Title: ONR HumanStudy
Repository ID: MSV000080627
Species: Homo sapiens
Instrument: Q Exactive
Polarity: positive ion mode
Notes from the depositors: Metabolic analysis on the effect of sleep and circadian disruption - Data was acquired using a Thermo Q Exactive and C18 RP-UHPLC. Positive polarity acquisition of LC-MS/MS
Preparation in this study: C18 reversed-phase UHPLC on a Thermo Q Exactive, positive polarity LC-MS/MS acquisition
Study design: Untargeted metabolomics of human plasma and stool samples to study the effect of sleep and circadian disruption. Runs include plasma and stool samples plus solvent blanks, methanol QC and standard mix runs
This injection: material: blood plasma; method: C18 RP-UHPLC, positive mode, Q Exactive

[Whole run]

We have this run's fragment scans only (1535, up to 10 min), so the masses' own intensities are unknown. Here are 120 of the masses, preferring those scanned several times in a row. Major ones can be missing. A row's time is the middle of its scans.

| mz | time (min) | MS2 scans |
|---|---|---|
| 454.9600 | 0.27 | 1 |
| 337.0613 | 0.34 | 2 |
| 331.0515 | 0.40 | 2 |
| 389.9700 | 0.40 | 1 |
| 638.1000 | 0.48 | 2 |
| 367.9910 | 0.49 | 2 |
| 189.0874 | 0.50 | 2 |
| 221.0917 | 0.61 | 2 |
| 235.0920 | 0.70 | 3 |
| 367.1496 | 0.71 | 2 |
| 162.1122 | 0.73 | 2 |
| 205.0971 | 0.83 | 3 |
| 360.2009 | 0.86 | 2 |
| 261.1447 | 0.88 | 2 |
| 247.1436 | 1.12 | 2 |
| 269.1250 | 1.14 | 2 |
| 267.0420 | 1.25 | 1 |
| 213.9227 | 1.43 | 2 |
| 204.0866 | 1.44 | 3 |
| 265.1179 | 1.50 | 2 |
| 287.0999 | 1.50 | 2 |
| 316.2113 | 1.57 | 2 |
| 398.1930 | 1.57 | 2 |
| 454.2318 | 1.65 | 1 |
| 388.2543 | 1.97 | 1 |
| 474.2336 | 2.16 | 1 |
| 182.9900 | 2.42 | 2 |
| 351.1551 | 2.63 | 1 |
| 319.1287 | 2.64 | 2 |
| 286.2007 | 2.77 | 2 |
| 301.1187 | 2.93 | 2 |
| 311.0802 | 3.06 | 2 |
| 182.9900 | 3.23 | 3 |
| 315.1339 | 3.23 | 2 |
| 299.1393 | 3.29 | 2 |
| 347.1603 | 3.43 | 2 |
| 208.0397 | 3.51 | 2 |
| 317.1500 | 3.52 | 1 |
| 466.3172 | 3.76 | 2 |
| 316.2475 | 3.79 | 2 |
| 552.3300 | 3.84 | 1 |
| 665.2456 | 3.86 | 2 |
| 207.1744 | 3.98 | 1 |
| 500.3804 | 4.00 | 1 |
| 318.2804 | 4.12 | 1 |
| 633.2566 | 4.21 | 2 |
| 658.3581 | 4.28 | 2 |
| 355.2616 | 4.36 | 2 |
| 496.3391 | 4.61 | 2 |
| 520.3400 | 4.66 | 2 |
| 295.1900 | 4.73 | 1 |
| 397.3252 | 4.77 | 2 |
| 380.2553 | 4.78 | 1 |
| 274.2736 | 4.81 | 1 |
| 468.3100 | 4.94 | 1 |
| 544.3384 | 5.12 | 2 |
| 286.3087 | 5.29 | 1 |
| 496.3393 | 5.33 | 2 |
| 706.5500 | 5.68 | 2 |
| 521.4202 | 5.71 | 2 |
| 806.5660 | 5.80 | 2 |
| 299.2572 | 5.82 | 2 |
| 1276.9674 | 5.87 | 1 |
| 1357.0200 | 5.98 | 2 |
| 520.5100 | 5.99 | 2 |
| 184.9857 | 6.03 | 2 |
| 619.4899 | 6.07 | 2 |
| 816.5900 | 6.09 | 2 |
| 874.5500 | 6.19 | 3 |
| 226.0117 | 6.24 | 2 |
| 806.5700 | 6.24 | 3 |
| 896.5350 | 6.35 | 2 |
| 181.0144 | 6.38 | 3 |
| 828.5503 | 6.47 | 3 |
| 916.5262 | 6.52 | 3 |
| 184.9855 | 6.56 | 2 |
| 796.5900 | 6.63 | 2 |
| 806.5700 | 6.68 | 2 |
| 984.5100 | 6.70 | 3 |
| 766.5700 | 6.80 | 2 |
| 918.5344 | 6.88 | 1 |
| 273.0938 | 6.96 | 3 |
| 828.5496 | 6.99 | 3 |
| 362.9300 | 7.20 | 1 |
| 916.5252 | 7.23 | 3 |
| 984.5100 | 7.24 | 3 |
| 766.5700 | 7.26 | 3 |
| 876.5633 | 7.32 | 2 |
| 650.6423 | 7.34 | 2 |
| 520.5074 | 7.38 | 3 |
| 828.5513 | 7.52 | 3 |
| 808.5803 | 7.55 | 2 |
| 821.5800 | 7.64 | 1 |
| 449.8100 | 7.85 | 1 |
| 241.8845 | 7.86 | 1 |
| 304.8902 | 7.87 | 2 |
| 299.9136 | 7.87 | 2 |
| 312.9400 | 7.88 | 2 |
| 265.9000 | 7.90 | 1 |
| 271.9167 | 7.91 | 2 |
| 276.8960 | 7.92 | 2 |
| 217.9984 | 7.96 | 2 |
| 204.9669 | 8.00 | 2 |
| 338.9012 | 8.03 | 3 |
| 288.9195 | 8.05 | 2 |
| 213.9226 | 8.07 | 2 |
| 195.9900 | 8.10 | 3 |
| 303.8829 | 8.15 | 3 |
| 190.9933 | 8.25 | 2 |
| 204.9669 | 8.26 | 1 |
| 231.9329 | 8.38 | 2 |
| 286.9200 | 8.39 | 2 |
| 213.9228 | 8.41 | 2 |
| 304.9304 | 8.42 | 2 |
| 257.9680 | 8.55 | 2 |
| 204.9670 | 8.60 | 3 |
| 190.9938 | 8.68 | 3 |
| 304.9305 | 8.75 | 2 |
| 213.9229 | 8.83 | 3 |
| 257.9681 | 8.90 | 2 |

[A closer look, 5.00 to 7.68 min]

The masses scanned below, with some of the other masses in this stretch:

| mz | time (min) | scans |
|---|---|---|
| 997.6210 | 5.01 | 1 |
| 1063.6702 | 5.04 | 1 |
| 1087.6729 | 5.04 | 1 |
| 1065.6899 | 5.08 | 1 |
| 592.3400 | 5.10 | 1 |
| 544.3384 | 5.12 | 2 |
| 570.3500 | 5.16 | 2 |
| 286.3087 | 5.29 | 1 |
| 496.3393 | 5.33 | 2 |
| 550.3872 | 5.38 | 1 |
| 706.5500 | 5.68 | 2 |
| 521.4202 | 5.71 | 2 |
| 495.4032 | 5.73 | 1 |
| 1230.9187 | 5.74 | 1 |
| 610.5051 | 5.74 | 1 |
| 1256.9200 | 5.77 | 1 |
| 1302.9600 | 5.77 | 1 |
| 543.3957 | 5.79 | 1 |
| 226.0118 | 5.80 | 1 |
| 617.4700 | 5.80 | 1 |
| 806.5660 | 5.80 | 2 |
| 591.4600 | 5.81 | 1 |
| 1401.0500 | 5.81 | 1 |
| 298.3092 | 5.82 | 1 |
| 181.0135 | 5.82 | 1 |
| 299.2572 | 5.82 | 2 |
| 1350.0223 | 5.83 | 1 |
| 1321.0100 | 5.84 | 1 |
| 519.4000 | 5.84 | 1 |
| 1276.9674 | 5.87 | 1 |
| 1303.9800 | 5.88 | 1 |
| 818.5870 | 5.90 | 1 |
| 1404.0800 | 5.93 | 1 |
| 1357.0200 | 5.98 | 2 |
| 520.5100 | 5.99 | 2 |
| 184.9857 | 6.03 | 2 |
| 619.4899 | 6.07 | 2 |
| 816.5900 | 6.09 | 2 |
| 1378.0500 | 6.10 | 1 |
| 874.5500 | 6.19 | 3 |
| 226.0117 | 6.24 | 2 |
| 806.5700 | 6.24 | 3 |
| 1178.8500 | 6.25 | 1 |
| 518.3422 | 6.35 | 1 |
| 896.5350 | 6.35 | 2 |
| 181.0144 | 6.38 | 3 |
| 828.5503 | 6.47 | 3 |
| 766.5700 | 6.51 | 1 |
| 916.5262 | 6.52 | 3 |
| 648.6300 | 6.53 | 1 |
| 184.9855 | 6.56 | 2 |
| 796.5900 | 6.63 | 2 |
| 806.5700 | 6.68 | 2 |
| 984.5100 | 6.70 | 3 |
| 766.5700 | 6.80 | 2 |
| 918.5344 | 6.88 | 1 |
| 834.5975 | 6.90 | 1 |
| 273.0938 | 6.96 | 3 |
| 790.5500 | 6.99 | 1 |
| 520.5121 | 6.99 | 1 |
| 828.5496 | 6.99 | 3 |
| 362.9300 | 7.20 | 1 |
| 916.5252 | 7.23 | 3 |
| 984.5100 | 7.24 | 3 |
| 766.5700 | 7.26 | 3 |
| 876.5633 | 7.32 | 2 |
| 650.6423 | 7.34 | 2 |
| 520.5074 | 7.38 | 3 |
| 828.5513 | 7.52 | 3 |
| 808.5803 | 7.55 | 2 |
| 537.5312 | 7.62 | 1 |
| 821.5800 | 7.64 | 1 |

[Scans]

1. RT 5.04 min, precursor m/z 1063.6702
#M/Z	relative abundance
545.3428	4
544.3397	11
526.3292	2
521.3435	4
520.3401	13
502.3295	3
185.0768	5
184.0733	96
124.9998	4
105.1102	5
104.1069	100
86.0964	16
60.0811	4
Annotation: Small ions: 104.1069 C5H14NO+, 86.0964 C5H12N+. Commonly read as 104.1069 (choline), though other structures fit. No formula scored well. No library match.

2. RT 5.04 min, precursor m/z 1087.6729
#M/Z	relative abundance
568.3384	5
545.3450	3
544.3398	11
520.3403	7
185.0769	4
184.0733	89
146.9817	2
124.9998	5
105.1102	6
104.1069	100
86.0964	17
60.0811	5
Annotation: Tentative composition C56H101N2O14P2+. Confidence 0.59.
Peak formulas, by exact mass:
  60.0811 C3H10N+
  86.0964 C5H12N+
  104.1069 C5H14NO+
  124.9998 C2H6O4P+
  184.0733 C5H15NO4P+

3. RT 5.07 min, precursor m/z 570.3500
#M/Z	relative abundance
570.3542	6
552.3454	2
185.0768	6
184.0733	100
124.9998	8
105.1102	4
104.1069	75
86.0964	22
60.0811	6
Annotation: Ion C30H53NO7P+, likely [M+H]+ of C30H52NO7P; structure open. This scan alone may not settle the call. Confidence 0.85.
Peak formulas, by exact mass:
  60.0811 C3H10N+
  86.0964 C5H12N+
  104.1069 C5H14NO+
  124.9998 C2H6O4P+
  184.0733 C5H15NO4P+
  570.3542 precursor

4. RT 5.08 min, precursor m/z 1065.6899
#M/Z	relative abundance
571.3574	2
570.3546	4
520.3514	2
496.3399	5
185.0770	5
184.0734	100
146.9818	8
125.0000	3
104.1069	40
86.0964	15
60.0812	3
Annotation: Probably LPC 18:1, C26H52NO7P, as [2M+Na]+. Another ion of the same compound would help confirm this. Confidence 0.86.
Peak formulas, by exact mass:
  86.0964 C5H12N+
  104.1069 C5H14NO+
  146.9818 C2H5NaO4P+

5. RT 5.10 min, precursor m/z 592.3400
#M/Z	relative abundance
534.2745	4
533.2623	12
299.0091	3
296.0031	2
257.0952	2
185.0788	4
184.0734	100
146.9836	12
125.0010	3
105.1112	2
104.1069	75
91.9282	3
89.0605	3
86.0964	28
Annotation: Composition C30H52NNaO7P+; not identified further. Confidence 0.99. Likely class: Glycerophospholipids.
Peak formulas, by exact mass:
  86.0964 C5H12N+
  104.1069 C5H14NO+
  146.9836 C4H4O4P+
  533.2623 C27H43NaO7P+ (C3H9N lost)

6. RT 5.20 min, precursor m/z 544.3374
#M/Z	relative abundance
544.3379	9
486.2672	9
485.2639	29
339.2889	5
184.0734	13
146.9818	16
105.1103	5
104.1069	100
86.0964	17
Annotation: Elutes with scan 4, and the two masses fit one molecule, C26H52NO7P, as [2M+Na]+ there and [M+Na]+ here. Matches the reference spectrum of LPC 18:1: C26H52NO7P, ion [M+Na]+. Belongs to lysophosphatidylcholine.
Peak formulas, by exact mass:
  86.0964 C5H12N+
  104.1069 C5H14NO+
  146.9818 C2H5NaO4P+
  485.2639 C23H43NaO7P+ (C3H9N lost)
  544.3379 precursor

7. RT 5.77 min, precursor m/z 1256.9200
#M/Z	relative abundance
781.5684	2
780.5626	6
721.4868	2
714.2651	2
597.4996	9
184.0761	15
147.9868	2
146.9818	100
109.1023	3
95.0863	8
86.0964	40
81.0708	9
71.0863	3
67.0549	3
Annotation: Small ions: 95.0863 C7H11+, 86.0964 C5H12N+, 81.0708 C6H9+. No formula scored well. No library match.

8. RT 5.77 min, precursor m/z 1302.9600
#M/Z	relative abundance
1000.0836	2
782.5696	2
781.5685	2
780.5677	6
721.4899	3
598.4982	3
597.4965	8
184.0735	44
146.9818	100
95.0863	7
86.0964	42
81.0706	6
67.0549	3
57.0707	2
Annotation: Small ions: 95.0863 C7H11+, 86.0964 C5H12N+, 81.0706 C6H9+. No formula scored well. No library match.

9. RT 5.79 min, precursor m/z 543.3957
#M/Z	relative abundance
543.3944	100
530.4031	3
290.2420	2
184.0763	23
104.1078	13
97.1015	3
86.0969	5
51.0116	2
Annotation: Small ions: 104.1078 C5H14NO+, 97.1015 C7H13+, 86.0969 C5H12N+. Commonly read as 104.1078 (choline), 86.0969 (leucine or isoleucine immonium), though other structures fit. No formula scored well. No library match.

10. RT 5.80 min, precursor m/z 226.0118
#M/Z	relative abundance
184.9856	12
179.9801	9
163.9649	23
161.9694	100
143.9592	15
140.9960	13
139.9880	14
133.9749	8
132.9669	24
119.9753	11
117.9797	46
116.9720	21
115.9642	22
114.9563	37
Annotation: Reads as inorganic or metal-containing ion. Confidence 0.80.

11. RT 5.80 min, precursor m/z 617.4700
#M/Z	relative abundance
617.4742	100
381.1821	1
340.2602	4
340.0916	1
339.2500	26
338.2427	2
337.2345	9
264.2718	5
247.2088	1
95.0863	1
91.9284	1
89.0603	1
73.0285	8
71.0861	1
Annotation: Tentative composition C36H66NaO6+. Confidence 0.68.
Peak formulas, by exact mass:
  73.0285 C3H5O2+
  95.0863 C7H11+
  337.2345 C18H34NaO4+
  339.2500 C18H36NaO4+
  617.4742 precursor

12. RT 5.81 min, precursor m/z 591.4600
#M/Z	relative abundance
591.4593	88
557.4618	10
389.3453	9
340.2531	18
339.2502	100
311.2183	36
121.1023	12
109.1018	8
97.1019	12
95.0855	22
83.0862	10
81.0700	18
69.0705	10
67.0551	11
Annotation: Tentative composition C36H63O6+. This scan alone may not settle the call.

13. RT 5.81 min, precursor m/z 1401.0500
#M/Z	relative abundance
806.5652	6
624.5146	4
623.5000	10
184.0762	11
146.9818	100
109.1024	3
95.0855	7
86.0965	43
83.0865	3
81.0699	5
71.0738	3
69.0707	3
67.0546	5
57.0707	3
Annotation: Small ions: 95.0855 C7H11+, 86.0965 C5H12N+, 81.0699 C6H9+. No formula scored well. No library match.

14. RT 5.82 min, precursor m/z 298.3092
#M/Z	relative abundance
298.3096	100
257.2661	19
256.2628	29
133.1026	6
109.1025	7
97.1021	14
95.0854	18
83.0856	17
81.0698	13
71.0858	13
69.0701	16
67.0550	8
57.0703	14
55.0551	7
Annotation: Ion C19H40NO+, likely [M+H]+ of C19H39NO; structure open. Confidence 0.77.
Peak formulas, by exact mass:
  55.0551 C4H7+
  57.0703 C4H9+
  67.0550 C5H7+
  69.0701 C5H9+
  71.0858 C5H11+
  81.0698 C6H9+
  83.0856 C6H11+
  95.0854 C7H11+
  97.1021 C7H13+
  256.2628 C16H34NO+ (C3H6 lost)
  298.3096 precursor

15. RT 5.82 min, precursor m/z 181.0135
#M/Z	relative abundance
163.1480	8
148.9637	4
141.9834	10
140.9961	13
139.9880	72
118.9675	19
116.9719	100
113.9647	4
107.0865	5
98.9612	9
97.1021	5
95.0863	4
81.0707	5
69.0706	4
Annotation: Reads as inorganic or metal-containing ion. Confidence 0.80.

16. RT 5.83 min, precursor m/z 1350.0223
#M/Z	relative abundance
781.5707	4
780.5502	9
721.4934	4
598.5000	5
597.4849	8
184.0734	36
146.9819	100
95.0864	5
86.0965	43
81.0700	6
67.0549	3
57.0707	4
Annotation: Small ions: 95.0864 C7H11+, 86.0965 C5H12N+, 81.0700 C6H9+. No formula scored well. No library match.

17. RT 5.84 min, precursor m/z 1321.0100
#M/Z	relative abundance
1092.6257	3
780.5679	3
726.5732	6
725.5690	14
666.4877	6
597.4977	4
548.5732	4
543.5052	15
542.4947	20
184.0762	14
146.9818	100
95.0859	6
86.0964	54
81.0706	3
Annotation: Small ions: 95.0859 C7H11+, 86.0964 C5H12N+. No formula scored well. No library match.

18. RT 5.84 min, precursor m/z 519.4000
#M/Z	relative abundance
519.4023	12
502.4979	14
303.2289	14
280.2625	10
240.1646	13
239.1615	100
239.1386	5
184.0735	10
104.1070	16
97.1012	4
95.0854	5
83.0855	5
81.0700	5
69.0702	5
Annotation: Small ions: 104.1070 C5H14NO+, 95.0854 C7H11+, 83.0855 C6H11+, 69.0702 C5H9+. Commonly read as 104.1070 (choline), though other structures fit. Candidate ion formulas, none certain: C27H55N2O7+ 0.09. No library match.

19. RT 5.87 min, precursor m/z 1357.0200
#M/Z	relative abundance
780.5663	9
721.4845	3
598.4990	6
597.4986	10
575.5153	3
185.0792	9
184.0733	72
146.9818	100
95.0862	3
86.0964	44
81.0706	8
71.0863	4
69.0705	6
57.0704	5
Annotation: Small ions: 86.0964 C5H12N+, 81.0706 C6H9+, 69.0705 C5H9+, 57.0704 C4H9+. No formula scored well. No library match.

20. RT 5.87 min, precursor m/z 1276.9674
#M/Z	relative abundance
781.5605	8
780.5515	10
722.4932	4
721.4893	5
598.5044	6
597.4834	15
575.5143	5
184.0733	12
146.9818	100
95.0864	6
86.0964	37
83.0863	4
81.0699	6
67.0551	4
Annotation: Small ions: 95.0864 C7H11+, 86.0964 C5H12N+, 81.0699 C6H9+. No formula scored well. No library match.

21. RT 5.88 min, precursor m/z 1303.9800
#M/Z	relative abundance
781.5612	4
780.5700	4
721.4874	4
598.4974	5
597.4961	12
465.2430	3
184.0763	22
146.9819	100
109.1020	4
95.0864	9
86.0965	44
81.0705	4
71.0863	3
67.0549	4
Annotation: Small ions: 95.0864 C7H11+, 86.0965 C5H12N+. Commonly read as 86.0965 (leucine or isoleucine immonium), though other structures fit. No formula scored well. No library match.

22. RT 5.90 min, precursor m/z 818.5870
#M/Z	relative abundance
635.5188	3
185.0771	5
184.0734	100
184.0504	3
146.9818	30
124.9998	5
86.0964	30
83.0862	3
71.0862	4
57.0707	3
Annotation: Tentatively the lipid PC 36:2;O2 (C44H84NO10P, [M+H]+). This scan alone may not settle the call. Confidence 0.60.
Peak formulas, by exact mass:
  71.0862 C5H11+
  86.0964 C5H12N+
  124.9998 C2H6O4P+
  184.0734 C5H15NO4P+

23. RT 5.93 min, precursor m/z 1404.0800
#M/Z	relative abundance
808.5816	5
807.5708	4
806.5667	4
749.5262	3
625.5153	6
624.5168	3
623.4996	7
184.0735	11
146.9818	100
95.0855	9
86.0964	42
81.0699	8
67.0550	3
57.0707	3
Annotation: Small ions: 95.0855 C7H11+, 86.0964 C5H12N+, 81.0699 C6H9+. No formula scored well. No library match.

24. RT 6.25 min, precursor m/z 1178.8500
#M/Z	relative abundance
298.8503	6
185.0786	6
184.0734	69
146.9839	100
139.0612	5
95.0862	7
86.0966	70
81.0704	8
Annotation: Small ions: 95.0862 C7H11+, 86.0966 C5H12N+, 81.0704 C6H9+. No formula scored well. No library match.

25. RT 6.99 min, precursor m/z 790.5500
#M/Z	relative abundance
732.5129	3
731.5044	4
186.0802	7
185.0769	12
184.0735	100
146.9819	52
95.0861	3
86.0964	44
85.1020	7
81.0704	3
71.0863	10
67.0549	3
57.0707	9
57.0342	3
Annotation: Tentative composition C42H79NO10P+. The selected precursor is its M+2 isotope peak. Confidence 0.56.

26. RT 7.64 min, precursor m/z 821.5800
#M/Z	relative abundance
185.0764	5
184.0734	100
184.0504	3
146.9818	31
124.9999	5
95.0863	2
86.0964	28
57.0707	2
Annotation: Tentatively the lipid PC 38:7 (C46H78NO8P, [M+NH4]+). Another ion of the same compound would help confirm this. Confidence 0.55.
Peak formulas, by exact mass:
  86.0964 C5H12N+
  124.9999 C2H6O4P+
  184.0734 C5H15NO4P+

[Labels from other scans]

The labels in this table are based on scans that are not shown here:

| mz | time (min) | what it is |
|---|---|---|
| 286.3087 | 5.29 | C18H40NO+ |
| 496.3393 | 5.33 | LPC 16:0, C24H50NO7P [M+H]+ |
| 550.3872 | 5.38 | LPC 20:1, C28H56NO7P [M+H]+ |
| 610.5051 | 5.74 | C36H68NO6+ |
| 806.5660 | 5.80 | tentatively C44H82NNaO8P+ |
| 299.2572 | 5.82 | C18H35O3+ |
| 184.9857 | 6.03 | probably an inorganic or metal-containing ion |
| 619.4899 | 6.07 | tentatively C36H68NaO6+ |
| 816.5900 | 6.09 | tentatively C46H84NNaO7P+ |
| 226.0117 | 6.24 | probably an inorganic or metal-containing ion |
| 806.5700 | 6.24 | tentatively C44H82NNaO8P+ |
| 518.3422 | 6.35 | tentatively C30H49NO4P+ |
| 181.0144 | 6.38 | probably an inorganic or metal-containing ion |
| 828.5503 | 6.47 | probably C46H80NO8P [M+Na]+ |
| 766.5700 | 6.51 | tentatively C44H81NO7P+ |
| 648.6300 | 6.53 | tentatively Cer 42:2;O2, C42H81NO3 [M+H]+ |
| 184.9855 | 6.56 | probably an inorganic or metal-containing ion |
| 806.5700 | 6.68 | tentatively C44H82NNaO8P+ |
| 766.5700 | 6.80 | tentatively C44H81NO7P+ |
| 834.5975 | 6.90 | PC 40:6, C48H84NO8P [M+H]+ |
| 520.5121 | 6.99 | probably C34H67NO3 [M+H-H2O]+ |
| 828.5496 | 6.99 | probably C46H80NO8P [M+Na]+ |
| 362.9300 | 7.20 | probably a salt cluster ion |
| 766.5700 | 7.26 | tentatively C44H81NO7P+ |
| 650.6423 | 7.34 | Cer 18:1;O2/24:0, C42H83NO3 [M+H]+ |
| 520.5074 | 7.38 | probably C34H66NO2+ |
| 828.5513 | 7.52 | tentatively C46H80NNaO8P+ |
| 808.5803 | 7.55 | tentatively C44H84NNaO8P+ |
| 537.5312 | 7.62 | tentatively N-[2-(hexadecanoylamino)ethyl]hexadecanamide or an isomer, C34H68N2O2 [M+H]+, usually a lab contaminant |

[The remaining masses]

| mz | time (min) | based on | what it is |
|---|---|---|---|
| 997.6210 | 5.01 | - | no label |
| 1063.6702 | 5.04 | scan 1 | no label |
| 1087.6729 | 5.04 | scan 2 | tentatively C56H101N2O14P2+ |
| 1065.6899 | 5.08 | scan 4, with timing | probably [2M+Na]+ of the molecule that gives 544.3384 (putatively LPC 18:1) |
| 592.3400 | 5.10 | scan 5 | C30H52NNaO7P+ |
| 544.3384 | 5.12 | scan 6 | putatively LPC 18:1, C26H52NO7P [M+Na]+ |
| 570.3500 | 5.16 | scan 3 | probably C30H52NO7P [M+H]+ |
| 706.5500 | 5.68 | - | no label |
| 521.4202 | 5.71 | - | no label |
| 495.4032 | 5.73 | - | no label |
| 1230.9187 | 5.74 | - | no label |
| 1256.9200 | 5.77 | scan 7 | no label |
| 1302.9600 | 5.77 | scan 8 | no label |
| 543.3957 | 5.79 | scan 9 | no label |
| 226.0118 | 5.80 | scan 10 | probably an inorganic or metal-containing ion |
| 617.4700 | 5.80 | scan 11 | tentatively C36H66NaO6+ |
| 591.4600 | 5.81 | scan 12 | tentatively C36H63O6+ |
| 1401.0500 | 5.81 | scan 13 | no label |
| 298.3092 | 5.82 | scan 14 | probably C19H39NO [M+H]+ |
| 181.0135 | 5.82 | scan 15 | probably an inorganic or metal-containing ion |
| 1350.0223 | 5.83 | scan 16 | no label |
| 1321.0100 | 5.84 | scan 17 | no label |
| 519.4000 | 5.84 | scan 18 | no label |
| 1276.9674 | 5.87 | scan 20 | no label |
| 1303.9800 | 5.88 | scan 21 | no label |
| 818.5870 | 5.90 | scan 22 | tentatively PC 36:2;O2, C44H84NO10P [M+H]+ |
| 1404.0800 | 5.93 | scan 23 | no label |
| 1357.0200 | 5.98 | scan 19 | no label |
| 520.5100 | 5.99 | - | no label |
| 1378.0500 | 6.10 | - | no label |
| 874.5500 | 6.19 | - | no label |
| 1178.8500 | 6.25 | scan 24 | no label |
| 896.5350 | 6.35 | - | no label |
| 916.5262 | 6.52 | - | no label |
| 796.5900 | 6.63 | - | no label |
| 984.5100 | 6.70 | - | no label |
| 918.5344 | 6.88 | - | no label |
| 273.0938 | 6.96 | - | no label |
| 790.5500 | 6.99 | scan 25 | perhaps an isotope peak of C42H79NO10P+ |
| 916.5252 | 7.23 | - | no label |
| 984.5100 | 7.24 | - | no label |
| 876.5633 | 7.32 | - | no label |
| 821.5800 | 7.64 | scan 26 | tentatively PC 38:7, C46H78NO8P [M+NH4]+ |

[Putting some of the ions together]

- At 5.12 min, 2 masses probably come from one molecule, putatively LPC 18:1 (C26H52NO7P): 544.3384 [M+Na]+ and 1065.6899 [2M+Na]+.